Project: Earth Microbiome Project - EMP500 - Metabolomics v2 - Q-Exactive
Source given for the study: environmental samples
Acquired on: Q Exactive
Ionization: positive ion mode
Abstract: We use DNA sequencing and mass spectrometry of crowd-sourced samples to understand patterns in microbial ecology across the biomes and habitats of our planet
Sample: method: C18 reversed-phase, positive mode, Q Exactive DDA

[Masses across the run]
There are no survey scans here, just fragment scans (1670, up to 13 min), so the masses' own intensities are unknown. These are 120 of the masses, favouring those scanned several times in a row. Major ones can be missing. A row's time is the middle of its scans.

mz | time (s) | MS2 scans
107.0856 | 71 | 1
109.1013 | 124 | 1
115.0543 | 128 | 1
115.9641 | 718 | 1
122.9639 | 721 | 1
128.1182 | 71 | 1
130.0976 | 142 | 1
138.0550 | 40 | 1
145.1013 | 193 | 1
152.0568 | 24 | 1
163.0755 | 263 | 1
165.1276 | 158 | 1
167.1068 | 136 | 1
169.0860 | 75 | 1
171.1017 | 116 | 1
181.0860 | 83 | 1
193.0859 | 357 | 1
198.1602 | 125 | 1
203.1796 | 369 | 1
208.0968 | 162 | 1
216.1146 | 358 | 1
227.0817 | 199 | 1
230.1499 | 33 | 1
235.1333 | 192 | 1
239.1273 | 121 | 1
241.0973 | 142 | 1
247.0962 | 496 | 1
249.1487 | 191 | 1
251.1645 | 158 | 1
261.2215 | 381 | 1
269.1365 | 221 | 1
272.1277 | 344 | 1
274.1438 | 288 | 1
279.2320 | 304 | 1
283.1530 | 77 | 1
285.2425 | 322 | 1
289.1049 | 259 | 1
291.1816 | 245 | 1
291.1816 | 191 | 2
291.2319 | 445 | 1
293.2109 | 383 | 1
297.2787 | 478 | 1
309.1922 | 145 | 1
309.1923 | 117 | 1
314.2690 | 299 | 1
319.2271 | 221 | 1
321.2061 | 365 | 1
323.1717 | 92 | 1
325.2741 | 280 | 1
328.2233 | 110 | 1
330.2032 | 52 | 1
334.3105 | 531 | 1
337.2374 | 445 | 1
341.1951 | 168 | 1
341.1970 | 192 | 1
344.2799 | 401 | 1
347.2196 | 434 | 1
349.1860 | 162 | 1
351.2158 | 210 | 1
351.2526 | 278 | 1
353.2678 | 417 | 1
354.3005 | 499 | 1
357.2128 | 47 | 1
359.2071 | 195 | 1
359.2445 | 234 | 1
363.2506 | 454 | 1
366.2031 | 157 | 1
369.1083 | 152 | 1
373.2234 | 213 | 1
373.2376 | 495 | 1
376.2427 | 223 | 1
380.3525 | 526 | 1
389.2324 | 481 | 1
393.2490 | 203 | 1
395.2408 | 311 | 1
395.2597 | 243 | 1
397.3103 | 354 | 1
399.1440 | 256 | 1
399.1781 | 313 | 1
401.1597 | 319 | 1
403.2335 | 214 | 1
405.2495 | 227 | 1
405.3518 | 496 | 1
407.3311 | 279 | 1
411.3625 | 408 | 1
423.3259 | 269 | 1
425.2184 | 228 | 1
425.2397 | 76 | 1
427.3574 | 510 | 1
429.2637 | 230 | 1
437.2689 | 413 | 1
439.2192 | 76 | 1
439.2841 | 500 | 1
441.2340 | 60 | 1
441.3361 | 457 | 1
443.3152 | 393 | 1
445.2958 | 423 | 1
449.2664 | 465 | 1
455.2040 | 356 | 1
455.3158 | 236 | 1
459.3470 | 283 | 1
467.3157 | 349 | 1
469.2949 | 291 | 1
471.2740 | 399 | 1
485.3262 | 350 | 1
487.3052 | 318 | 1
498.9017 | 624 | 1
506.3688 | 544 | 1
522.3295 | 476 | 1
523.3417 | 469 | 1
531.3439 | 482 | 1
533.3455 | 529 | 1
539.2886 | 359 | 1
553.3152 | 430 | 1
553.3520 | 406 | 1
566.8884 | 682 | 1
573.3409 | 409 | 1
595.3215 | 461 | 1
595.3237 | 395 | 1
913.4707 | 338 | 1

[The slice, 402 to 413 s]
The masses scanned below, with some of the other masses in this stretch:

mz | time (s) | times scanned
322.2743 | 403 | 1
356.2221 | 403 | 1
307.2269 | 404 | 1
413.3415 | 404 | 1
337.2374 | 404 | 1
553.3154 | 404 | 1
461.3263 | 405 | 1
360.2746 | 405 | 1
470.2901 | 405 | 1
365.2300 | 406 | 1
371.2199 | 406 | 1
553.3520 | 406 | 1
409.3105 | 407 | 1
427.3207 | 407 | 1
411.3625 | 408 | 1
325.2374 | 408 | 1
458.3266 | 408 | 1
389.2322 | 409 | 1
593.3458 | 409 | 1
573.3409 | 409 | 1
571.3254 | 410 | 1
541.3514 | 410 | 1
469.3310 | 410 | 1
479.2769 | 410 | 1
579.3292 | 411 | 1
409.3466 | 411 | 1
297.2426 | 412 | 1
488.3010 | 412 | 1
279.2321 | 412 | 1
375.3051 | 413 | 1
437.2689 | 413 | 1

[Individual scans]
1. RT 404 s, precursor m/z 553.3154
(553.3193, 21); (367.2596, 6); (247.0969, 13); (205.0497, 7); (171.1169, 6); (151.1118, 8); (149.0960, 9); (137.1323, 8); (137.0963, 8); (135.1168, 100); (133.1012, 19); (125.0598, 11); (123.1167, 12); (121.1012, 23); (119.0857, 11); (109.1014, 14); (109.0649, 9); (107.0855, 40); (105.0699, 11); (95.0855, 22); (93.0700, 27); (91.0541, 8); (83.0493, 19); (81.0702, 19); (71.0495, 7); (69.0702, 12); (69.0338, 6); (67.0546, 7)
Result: Ion formula probably C33H45O7+. Another ion of the same compound would help confirm this.
Peaks:
67.0546 C5H7+
69.0338 C4H5O+
69.0702 C5H9+
71.0495 C4H7O+
81.0702 C6H9+
83.0493 C5H7O+
91.0541 C7H7+
93.0700 C7H9+
95.0855 C7H11+
105.0699 C8H9+
107.0855 C8H11+
109.0649 C7H9O+
109.1014 C8H13+
119.0857 C9H11+
125.0598 C7H9O2+
137.0963 C9H13O+
137.1323 C10H17+
149.0960 C10H13O+
151.1118 C10H15O+
171.1169 C13H15+
205.0497 C11H9O4+
247.0969 C14H15O4+
553.3193 precursor

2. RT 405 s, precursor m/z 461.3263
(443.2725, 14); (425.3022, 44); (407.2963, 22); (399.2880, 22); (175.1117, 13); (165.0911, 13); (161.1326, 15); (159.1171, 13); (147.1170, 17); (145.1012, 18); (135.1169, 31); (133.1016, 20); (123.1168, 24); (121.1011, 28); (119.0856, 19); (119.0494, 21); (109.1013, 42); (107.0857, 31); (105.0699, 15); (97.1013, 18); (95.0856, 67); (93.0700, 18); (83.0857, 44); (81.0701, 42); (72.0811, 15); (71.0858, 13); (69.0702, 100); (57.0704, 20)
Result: Ion formula probably C28H45O5+. Another ion of the same compound would help confirm this.
Peaks:
57.0704 C4H9+
69.0702 C5H9+
71.0858 C5H11+
81.0701 C6H9+
83.0857 C6H11+
93.0700 C7H9+
95.0856 C7H11+
97.1013 C7H13+
105.0699 C8H9+
107.0857 C8H11+
109.1013 C8H13+
119.0494 C8H7O+
119.0856 C9H11+
145.1012 C11H13+
159.1171 C12H15+
161.1326 C12H17+
165.0911 C10H13O2+
175.1117 C12H15O+

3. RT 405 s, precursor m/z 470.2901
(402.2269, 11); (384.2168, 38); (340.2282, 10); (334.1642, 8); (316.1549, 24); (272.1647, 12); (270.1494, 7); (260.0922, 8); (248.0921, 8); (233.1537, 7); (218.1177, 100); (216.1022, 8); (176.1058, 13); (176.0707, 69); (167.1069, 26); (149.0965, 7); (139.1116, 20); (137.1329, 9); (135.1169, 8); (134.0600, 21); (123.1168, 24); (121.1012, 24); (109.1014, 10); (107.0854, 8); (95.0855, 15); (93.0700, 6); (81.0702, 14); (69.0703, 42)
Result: Ion formula probably C28H40NO5+.
Peaks:
69.0703 C5H9+
81.0702 C6H9+
93.0700 C7H9+
95.0855 C7H11+
107.0854 C8H11+
109.1014 C8H13+
134.0600 C8H8NO+
137.1329 C10H17+
139.1116 C9H15O+
149.0965 C10H13O+
167.1069 C10H15O2+
176.0707 C10H10NO2+
216.1022 C13H14NO2+
218.1177 C13H16NO2+
233.1537 C15H21O2+
248.0921 C13H14NO4+
260.0922 C14H14NO4+
270.1494 C17H20NO2+
272.1647 C17H22NO2+
316.1549 C18H22NO4+
334.1642 C18H24NO5+
340.2282 C22H30NO2+
384.2168 C23H30NO4+
402.2269 C23H32NO5+

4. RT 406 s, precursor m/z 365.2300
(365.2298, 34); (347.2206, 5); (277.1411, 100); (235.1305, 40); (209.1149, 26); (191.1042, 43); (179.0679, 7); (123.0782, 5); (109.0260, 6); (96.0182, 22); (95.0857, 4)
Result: Tentatively the lipid FA 18:2;O3 methyl ester (C19H34O5, [M+Na]+).
Peaks:
95.0857 C7H11+
109.0260 C4H6NaO2+
123.0782 C6H12NaO+
179.0679 C8H12NaO3+
191.1042 C10H16NaO2+
209.1149 C10H18NaO3+
235.1305 C12H20NaO3+
277.1411 C14H22NaO4+
365.2298 precursor

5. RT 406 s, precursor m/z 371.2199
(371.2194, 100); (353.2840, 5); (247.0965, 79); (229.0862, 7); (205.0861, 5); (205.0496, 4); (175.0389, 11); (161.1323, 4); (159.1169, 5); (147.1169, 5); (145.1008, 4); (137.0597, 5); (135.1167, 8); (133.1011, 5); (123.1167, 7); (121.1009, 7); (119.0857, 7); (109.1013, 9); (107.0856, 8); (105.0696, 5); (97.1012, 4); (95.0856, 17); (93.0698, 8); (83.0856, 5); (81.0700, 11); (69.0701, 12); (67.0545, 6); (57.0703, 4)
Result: Ion formula probably C21H32NaO4+.
Peaks:
57.0703 C4H9+
67.0545 C5H7+
69.0701 C5H9+
81.0700 C6H9+
83.0856 C6H11+
93.0698 C7H9+
95.0856 C7H11+
97.1012 C7H13+
105.0696 C8H9+
107.0856 C8H11+
109.1013 C8H13+
119.0857 C9H11+
137.0597 C8H9O2+
145.1008 C11H13+
159.1169 C12H15+
161.1323 C12H17+
175.0389 C10H7O3+
205.0861 C12H13O3+
371.2194 precursor

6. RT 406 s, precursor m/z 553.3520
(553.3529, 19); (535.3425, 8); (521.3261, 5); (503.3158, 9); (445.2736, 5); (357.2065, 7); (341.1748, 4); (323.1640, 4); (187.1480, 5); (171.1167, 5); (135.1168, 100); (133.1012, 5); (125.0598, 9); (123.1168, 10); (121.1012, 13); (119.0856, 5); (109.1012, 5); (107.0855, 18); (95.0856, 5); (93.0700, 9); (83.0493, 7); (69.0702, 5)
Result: Ion formula probably C34H49O6+.
Peaks:
69.0702 C5H9+
83.0493 C5H7O+
93.0700 C7H9+
95.0856 C7H11+
107.0855 C8H11+
109.1012 C8H13+
119.0856 C9H11+
125.0598 C7H9O2+
171.1167 C13H15+
187.1480 C14H19+
323.1640 C21H23O3+
341.1748 C21H25O4+
357.2065 C22H29O4+
503.3158 C33H43O4+
521.3261 C33H45O5+
535.3425 C34H47O5+
553.3529 precursor

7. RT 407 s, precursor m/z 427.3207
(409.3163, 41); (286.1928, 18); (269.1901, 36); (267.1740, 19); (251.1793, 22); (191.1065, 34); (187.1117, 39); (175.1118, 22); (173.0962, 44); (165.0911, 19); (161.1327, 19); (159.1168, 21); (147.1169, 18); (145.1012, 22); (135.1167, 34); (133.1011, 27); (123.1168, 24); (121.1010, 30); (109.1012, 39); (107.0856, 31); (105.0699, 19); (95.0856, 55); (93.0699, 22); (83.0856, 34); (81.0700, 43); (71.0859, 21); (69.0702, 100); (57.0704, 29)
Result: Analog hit: Ergosterol peroxide | CC(C)C(C)C=CC(C)C1CCC2C1(C)CCC1C23C=CC2(CC(O)CCC12C)OO3 | [M+H]+ | delta -2.0157 | -H2. (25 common, 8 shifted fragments) Likely C28H42O3, observed as [M+H]+. The scaffold is a hypothesis.
Peaks:
57.0704 C4H9+
69.0702 C5H9+
81.0700 C6H9+
83.0856 C6H11+
93.0699 C7H9+
95.0856 C7H11+
105.0699 C8H9+
107.0856 C8H11+
109.1012 C8H13+
145.1012 C11H13+
159.1168 C12H15+
161.1327 C12H17+
173.0962 C12H13O+
175.1118 C12H15O+
187.1117 C13H15O+
191.1065 C12H15O2+
267.1740 C19H23O+
269.1901 C19H25O+

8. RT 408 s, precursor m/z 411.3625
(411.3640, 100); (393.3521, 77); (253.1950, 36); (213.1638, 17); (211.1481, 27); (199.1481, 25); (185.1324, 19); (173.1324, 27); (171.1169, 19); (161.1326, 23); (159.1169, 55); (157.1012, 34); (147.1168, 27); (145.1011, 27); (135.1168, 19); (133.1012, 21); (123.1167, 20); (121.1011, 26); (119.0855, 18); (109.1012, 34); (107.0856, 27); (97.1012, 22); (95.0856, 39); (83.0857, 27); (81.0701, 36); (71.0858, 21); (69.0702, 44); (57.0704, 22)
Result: Level 3: related to the [M+H-H2O]+ ion of 7alpha-Hydroxycholesterol, CC(C)CCCC(C)C1CCC2C3C(O)C=C4CC(O)CCC4(C)C3CCC12C, with +C2H2 (+26.0157 Da). 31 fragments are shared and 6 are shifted. That gives C29H47O+. Probably C2H2 more (two carbons and a double bond); the site is not known. The formula is firmer than the structure.
Peaks:
57.0704 C4H9+
69.0702 C5H9+
71.0858 C5H11+
81.0701 C6H9+
83.0857 C6H11+
95.0856 C7H11+
97.1012 C7H13+
107.0856 C8H11+
109.1012 C8H13+
119.0855 C9H11+
145.1011 C11H13+
157.1012 C12H13+
159.1169 C12H15+
161.1326 C12H17+
171.1169 C13H15+
173.1324 C13H17+
185.1324 C14H17+
199.1481 C15H19+
211.1481 C16H19+
213.1638 C16H21+
253.1950 C19H25+
393.3521 C29H45+
411.3640 precursor

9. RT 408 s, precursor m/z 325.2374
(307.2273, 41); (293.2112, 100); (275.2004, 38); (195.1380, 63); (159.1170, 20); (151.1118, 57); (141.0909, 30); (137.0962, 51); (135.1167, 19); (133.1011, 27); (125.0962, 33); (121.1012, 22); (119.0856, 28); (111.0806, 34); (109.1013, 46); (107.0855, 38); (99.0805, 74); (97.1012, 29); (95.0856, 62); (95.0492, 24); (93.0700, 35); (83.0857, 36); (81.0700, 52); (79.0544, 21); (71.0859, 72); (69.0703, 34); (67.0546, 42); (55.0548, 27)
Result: Tentatively the lipid FA 18:3;O2 methyl ester (C19H32O4, [M+H]+).
Peaks:
55.0548 C4H7+
67.0546 C5H7+
69.0703 C5H9+
71.0859 C5H11+
79.0544 C6H7+
81.0700 C6H9+
83.0857 C6H11+
93.0700 C7H9+
95.0492 C6H7O+
95.0856 C7H11+
97.1012 C7H13+
99.0805 C6H11O+
107.0855 C8H11+
109.1013 C8H13+
111.0806 C7H11O+
119.0856 C9H11+
125.0962 C8H13O+
137.0962 C9H13O+
141.0909 C8H13O2+
151.1118 C10H15O+
159.1170 C12H15+
195.1380 C12H19O2+
275.2004 C18H27O2+
293.2112 C18H29O3+
307.2273 C19H31O3+

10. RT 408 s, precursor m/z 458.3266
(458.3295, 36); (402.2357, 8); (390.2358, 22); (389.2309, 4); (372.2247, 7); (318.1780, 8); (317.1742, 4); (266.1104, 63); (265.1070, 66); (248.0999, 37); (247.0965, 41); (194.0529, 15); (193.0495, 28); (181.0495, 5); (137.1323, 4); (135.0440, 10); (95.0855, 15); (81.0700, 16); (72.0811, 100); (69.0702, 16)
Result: Ion formula probably C28H44NO4+.
Peaks:
69.0702 C5H9+
72.0811 C4H10N+
81.0700 C6H9+
95.0855 C7H11+
135.0440 C8H7O2+
137.1323 C10H17+
181.0495 C9H9O4+
193.0495 C10H9O4+
247.0965 C14H15O4+
317.1742 C19H25O4+
458.3295 precursor

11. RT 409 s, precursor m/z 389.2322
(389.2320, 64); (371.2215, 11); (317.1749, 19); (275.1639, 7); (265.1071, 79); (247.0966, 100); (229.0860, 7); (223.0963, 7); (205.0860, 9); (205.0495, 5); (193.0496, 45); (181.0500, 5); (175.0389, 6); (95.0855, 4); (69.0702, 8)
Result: The ion is C23H33O5+. Class: Benzopyrans.
Peaks:
69.0702 C5H9+
95.0855 C7H11+
175.0389 C10H7O3+
181.0500 C9H9O4+
193.0496 C10H9O4+
205.0495 C11H9O4+
205.0860 C12H13O3+
223.0963 C12H15O4+
229.0860 C14H13O3+
247.0966 C14H15O4+
265.1071 C14H17O5+
275.1639 C17H23O3+
317.1749 C19H25O4+
371.2215 C23H31O4+
389.2320 precursor

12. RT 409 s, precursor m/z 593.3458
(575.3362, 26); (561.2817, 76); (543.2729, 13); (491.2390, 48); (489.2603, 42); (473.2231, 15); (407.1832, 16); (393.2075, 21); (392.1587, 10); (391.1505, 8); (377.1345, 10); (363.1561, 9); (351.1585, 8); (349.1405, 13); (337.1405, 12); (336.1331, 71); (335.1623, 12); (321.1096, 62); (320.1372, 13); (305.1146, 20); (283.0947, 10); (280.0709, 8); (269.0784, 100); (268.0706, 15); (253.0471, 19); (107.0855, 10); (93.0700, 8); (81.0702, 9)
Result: Ion formula probably C34H50NaO7+.
Peaks:
81.0702 C6H9+
93.0700 C7H9+
107.0855 C8H11+
253.0471 C13H10NaO4+
268.0706 C14H13NaO4+•
269.0784 C14H14NaO4+
283.0947 C15H16NaO4+
305.1146 C18H18NaO3+
321.1096 C18H18NaO4+
335.1623 C20H24NaO3+
336.1331 C19H21NaO4+•
337.1405 C19H22NaO4+
349.1405 C20H22NaO4+
351.1585 C22H23O4+
363.1561 C21H24NaO4+
391.1505 C22H24NaO5+
392.1587 C22H25NaO5+•
407.1832 C23H28NaO5+
489.2603 C29H38NaO5+
491.2390 C28H36NaO6+
575.3362 C34H48NaO6+

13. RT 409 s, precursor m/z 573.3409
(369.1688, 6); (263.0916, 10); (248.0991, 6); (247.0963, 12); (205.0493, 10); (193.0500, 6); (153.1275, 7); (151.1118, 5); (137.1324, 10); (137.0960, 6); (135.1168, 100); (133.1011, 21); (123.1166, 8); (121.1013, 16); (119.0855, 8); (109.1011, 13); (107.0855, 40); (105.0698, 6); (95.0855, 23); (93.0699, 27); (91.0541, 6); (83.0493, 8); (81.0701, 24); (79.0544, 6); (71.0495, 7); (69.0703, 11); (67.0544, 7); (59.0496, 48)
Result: Formula candidates: C26H54O11P+ 0.54; C33H49O8+ 0.42. If right, neutral C26H53O11P, [M+H]+. Under C26H54O11P+: assigned product ions: 263.0916 C14H15O5+, 247.0963 C14H15O4+, 205.0493 C11H9O4+, 193.0500 C10H9O4+, 153.1275 C10H17O+, 151.1118 C10H15O+, 137.1324 C10H17+, 137.0960 C9H13O+, 119.0855 C9H11+, 109.1011 C8H13+, 107.0855 C8H11+, 105.0698 C8H9+, 95.0855 C7H11+, 93.0699 C7H9+, 91.0541 C7H7+, 83.0493 C5H7O+, 81.0701 C6H9+, 79.0544 C6H7+, 71.0495 C4H7O+, 69.0703 C5H9+, 67.0544 C5H7+, 59.0496 C3H7O+. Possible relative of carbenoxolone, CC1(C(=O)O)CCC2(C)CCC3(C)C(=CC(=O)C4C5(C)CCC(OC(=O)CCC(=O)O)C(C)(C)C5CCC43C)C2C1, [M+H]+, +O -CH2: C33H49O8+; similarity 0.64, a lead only.

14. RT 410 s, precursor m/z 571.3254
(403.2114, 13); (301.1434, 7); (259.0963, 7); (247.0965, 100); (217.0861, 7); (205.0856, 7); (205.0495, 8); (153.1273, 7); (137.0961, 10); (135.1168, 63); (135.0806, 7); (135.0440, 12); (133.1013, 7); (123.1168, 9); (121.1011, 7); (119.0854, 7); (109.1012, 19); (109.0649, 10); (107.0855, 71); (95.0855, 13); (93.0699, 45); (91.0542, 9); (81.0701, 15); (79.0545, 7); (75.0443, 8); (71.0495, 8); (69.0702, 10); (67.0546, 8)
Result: Low-mass fragments fit 153.1273 C10H17O+, 137.0961 C9H13O+, 135.0806 C9H11O+, 119.0854 C9H11+, 109.1012 C8H13+, 109.0649 C7H9O+, 107.0855 C8H11+, 95.0855 C7H11+, 93.0699 C7H9+, 91.0542 C7H7+, 81.0701 C6H9+, 79.0545 C6H7+, 75.0443 C3H7O2+, 71.0495 C4H7O+, 69.0702 C5H9+, 67.0546 C5H7+. Formula candidates: C26H52O11P+ 0.29; C33H47O8+ 0.27.

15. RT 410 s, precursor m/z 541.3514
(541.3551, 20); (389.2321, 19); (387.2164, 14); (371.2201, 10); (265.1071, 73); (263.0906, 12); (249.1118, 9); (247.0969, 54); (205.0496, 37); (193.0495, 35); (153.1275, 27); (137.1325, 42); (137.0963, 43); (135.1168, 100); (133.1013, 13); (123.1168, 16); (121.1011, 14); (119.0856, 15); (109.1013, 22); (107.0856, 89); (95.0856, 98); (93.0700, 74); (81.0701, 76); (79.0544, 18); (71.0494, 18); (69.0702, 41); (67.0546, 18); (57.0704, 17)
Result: Ion formula probably C33H49O6+.
Peaks:
57.0704 C4H9+
67.0546 C5H7+
69.0702 C5H9+
71.0494 C4H7O+
79.0544 C6H7+
81.0701 C6H9+
93.0700 C7H9+
95.0856 C7H11+
107.0856 C8H11+
109.1013 C8H13+
119.0856 C9H11+
137.0963 C9H13O+
137.1325 C10H17+
153.1275 C10H17O+
193.0495 C10H9O4+
205.0496 C11H9O4+
247.0969 C14H15O4+
249.1118 C14H17O4+
263.0906 C14H15O5+
265.1071 C14H17O5+
387.2164 C23H31O5+
389.2321 C23H33O5+
541.3551 precursor

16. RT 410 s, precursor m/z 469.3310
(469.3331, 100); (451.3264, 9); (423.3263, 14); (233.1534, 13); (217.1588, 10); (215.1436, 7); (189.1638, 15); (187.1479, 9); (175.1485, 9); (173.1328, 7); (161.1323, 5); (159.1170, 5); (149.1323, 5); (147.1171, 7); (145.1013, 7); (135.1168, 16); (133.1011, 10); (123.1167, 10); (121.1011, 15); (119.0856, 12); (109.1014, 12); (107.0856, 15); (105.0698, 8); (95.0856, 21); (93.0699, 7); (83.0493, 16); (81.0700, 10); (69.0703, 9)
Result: The ion is C30H45O4+. Class: Prenol lipids.
Peaks:
69.0703 C5H9+
81.0700 C6H9+
83.0493 C5H7O+
93.0699 C7H9+
95.0856 C7H11+
105.0698 C8H9+
107.0856 C8H11+
109.1014 C8H13+
119.0856 C9H11+
145.1013 C11H13+
149.1323 C11H17+
159.1170 C12H15+
161.1323 C12H17+
173.1328 C13H17+
175.1485 C13H19+
187.1479 C14H19+
189.1638 C14H21+
215.1436 C15H19O+
217.1588 C15H21O+
233.1534 C15H21O2+
423.3263 C29H43O2+
469.3331 precursor

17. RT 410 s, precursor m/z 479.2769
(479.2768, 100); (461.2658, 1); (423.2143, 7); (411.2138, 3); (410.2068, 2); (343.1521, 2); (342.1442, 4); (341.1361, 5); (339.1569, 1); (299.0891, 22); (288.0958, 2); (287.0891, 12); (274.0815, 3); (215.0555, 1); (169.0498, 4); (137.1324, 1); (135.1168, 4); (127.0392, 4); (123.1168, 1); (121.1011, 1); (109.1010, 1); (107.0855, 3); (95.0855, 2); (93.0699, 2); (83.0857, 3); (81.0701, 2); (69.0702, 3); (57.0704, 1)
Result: The ion is C28H40NaO5+. Another ion of the same compound would help confirm this.
Peaks:
57.0704 C4H9+
69.0702 C5H9+
81.0701 C6H9+
83.0857 C6H11+
93.0699 C7H9+
95.0855 C7H11+
107.0855 C8H11+
109.1010 C8H13+
127.0392 C6H7O3+
137.1324 C10H17+
169.0498 C8H9O4+
274.0815 C13H15NaO5+•
287.0891 C14H16NaO5+
299.0891 C15H16NaO5+
339.1569 C19H24NaO4+
341.1361 C18H22NaO5+
342.1442 C18H23NaO5+•
343.1521 C18H24NaO5+
411.2138 C23H32NaO5+
423.2143 C24H32NaO5+
461.2658 C28H38NaO4+
479.2768 precursor

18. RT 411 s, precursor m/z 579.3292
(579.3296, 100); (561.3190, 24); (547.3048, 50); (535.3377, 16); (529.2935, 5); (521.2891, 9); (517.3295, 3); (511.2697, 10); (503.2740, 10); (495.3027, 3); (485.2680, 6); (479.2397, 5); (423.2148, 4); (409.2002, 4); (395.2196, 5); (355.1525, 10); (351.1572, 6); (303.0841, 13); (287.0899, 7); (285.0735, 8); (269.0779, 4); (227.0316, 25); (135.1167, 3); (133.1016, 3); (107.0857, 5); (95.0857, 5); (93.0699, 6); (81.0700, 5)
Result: Ion C33H48NaO7+, likely [M+Na]+ of C33H48O7; structure open.
Peaks:
81.0700 C6H9+
93.0699 C7H9+
95.0857 C7H11+
107.0857 C8H11+
227.0316 C11H8NaO4+
269.0779 C14H14NaO4+
285.0735 C14H14NaO5+
287.0899 C14H16NaO5+
303.0841 C14H16NaO6+
351.1572 C20H24NaO4+
355.1525 C19H24NaO5+
395.2196 C23H32NaO4+
409.2002 C25H29O5+
423.2148 C24H32NaO5+
479.2397 C27H36NaO6+
517.3295 C32H46NaO4+
547.3048 C32H44NaO6+
561.3190 C33H46NaO6+
579.3296 precursor

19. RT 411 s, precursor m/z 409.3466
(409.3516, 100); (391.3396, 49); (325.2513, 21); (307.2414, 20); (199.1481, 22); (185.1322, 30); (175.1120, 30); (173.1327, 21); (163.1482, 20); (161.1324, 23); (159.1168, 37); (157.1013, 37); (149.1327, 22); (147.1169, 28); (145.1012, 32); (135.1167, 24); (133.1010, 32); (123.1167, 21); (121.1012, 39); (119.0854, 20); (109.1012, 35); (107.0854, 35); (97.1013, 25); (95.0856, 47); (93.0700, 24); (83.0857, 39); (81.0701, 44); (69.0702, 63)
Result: Low-mass fragments fit 173.1327 C13H17+, 163.1482 C12H19+, 161.1324 C12H17+, 159.1168 C12H15+, 157.1013 C12H13+, 149.1327 C11H17+, 145.1012 C11H13+, 119.0854 C9H11+, 109.1012 C8H13+, 107.0854 C8H11+, 97.1013 C7H13+, 95.0856 C7H11+, 93.0700 C7H9+, 83.0857 C6H11+, 81.0701 C6H9+, 69.0702 C5H9+.

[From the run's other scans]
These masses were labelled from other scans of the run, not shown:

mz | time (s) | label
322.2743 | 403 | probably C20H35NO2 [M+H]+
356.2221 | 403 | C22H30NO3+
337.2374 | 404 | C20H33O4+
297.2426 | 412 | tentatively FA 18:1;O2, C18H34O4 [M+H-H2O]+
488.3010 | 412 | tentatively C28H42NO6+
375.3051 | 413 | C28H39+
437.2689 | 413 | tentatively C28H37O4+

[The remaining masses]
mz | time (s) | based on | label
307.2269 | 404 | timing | probably [M+H-H2O]+ of the molecule that gives 325.2374 (tentatively FA 18:3;O2 methyl ester)
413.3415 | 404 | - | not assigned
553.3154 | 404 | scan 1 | tentatively C33H45O7+
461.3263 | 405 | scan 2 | tentatively C28H45O5+
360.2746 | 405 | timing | probably [M+NH4]+ of the molecule that gives 365.2300 (tentatively FA 18:2;O3 methyl ester)
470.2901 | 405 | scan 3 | tentatively C28H40NO5+
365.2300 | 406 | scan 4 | tentatively FA 18:2;O3 methyl ester, C19H34O5 [M+Na]+
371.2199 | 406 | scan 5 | tentatively C21H32NaO4+
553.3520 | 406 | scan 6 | tentatively C34H49O6+
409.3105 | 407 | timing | probably [M+H-H2O]+ of the molecule that gives 427.3207 (C28H42O3)
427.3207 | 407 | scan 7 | probably C28H42O3 [M+H]+
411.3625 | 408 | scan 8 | C29H47O+
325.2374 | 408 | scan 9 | tentatively FA 18:3;O2 methyl ester, C19H32O4 [M+H]+
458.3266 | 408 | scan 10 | tentatively C28H44NO4+
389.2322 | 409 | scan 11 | C23H33O5+
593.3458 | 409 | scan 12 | tentatively C34H50NaO7+
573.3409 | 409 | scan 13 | not assigned
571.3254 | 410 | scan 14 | not assigned
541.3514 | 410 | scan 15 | tentatively C33H49O6+
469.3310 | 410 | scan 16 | C30H45O4+
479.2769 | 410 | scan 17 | probably C28H40NaO5+
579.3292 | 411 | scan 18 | probably C33H48O7 [M+Na]+
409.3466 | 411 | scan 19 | not assigned
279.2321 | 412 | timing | probably [M+H-2H2O]+ of the molecule that gives 297.2426 (tentatively FA 18:1;O2)

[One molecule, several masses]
- At 406 s, 2 masses probably come from one molecule, tentatively FA 18:2;O3 methyl ester (C19H34O5): 365.2300 [M+Na]+ and 360.2746 [M+NH4]+.
- At 407 s, 2 masses probably come from one molecule, C28H42O3: 427.3207 [M+H]+ and 409.3105 [M+H-H2O]+.
- At 408 s, 2 masses probably come from one molecule, tentatively FA 18:3;O2 methyl ester (C19H32O4): 325.2374 [M+H]+ and 307.2269 [M+H-H2O]+.
- At 412 s, 2 masses probably come from one molecule, tentatively FA 18:1;O2 (C18H34O4): 297.2426 [M+H-H2O]+ and 279.2321 [M+H-2H2O]+.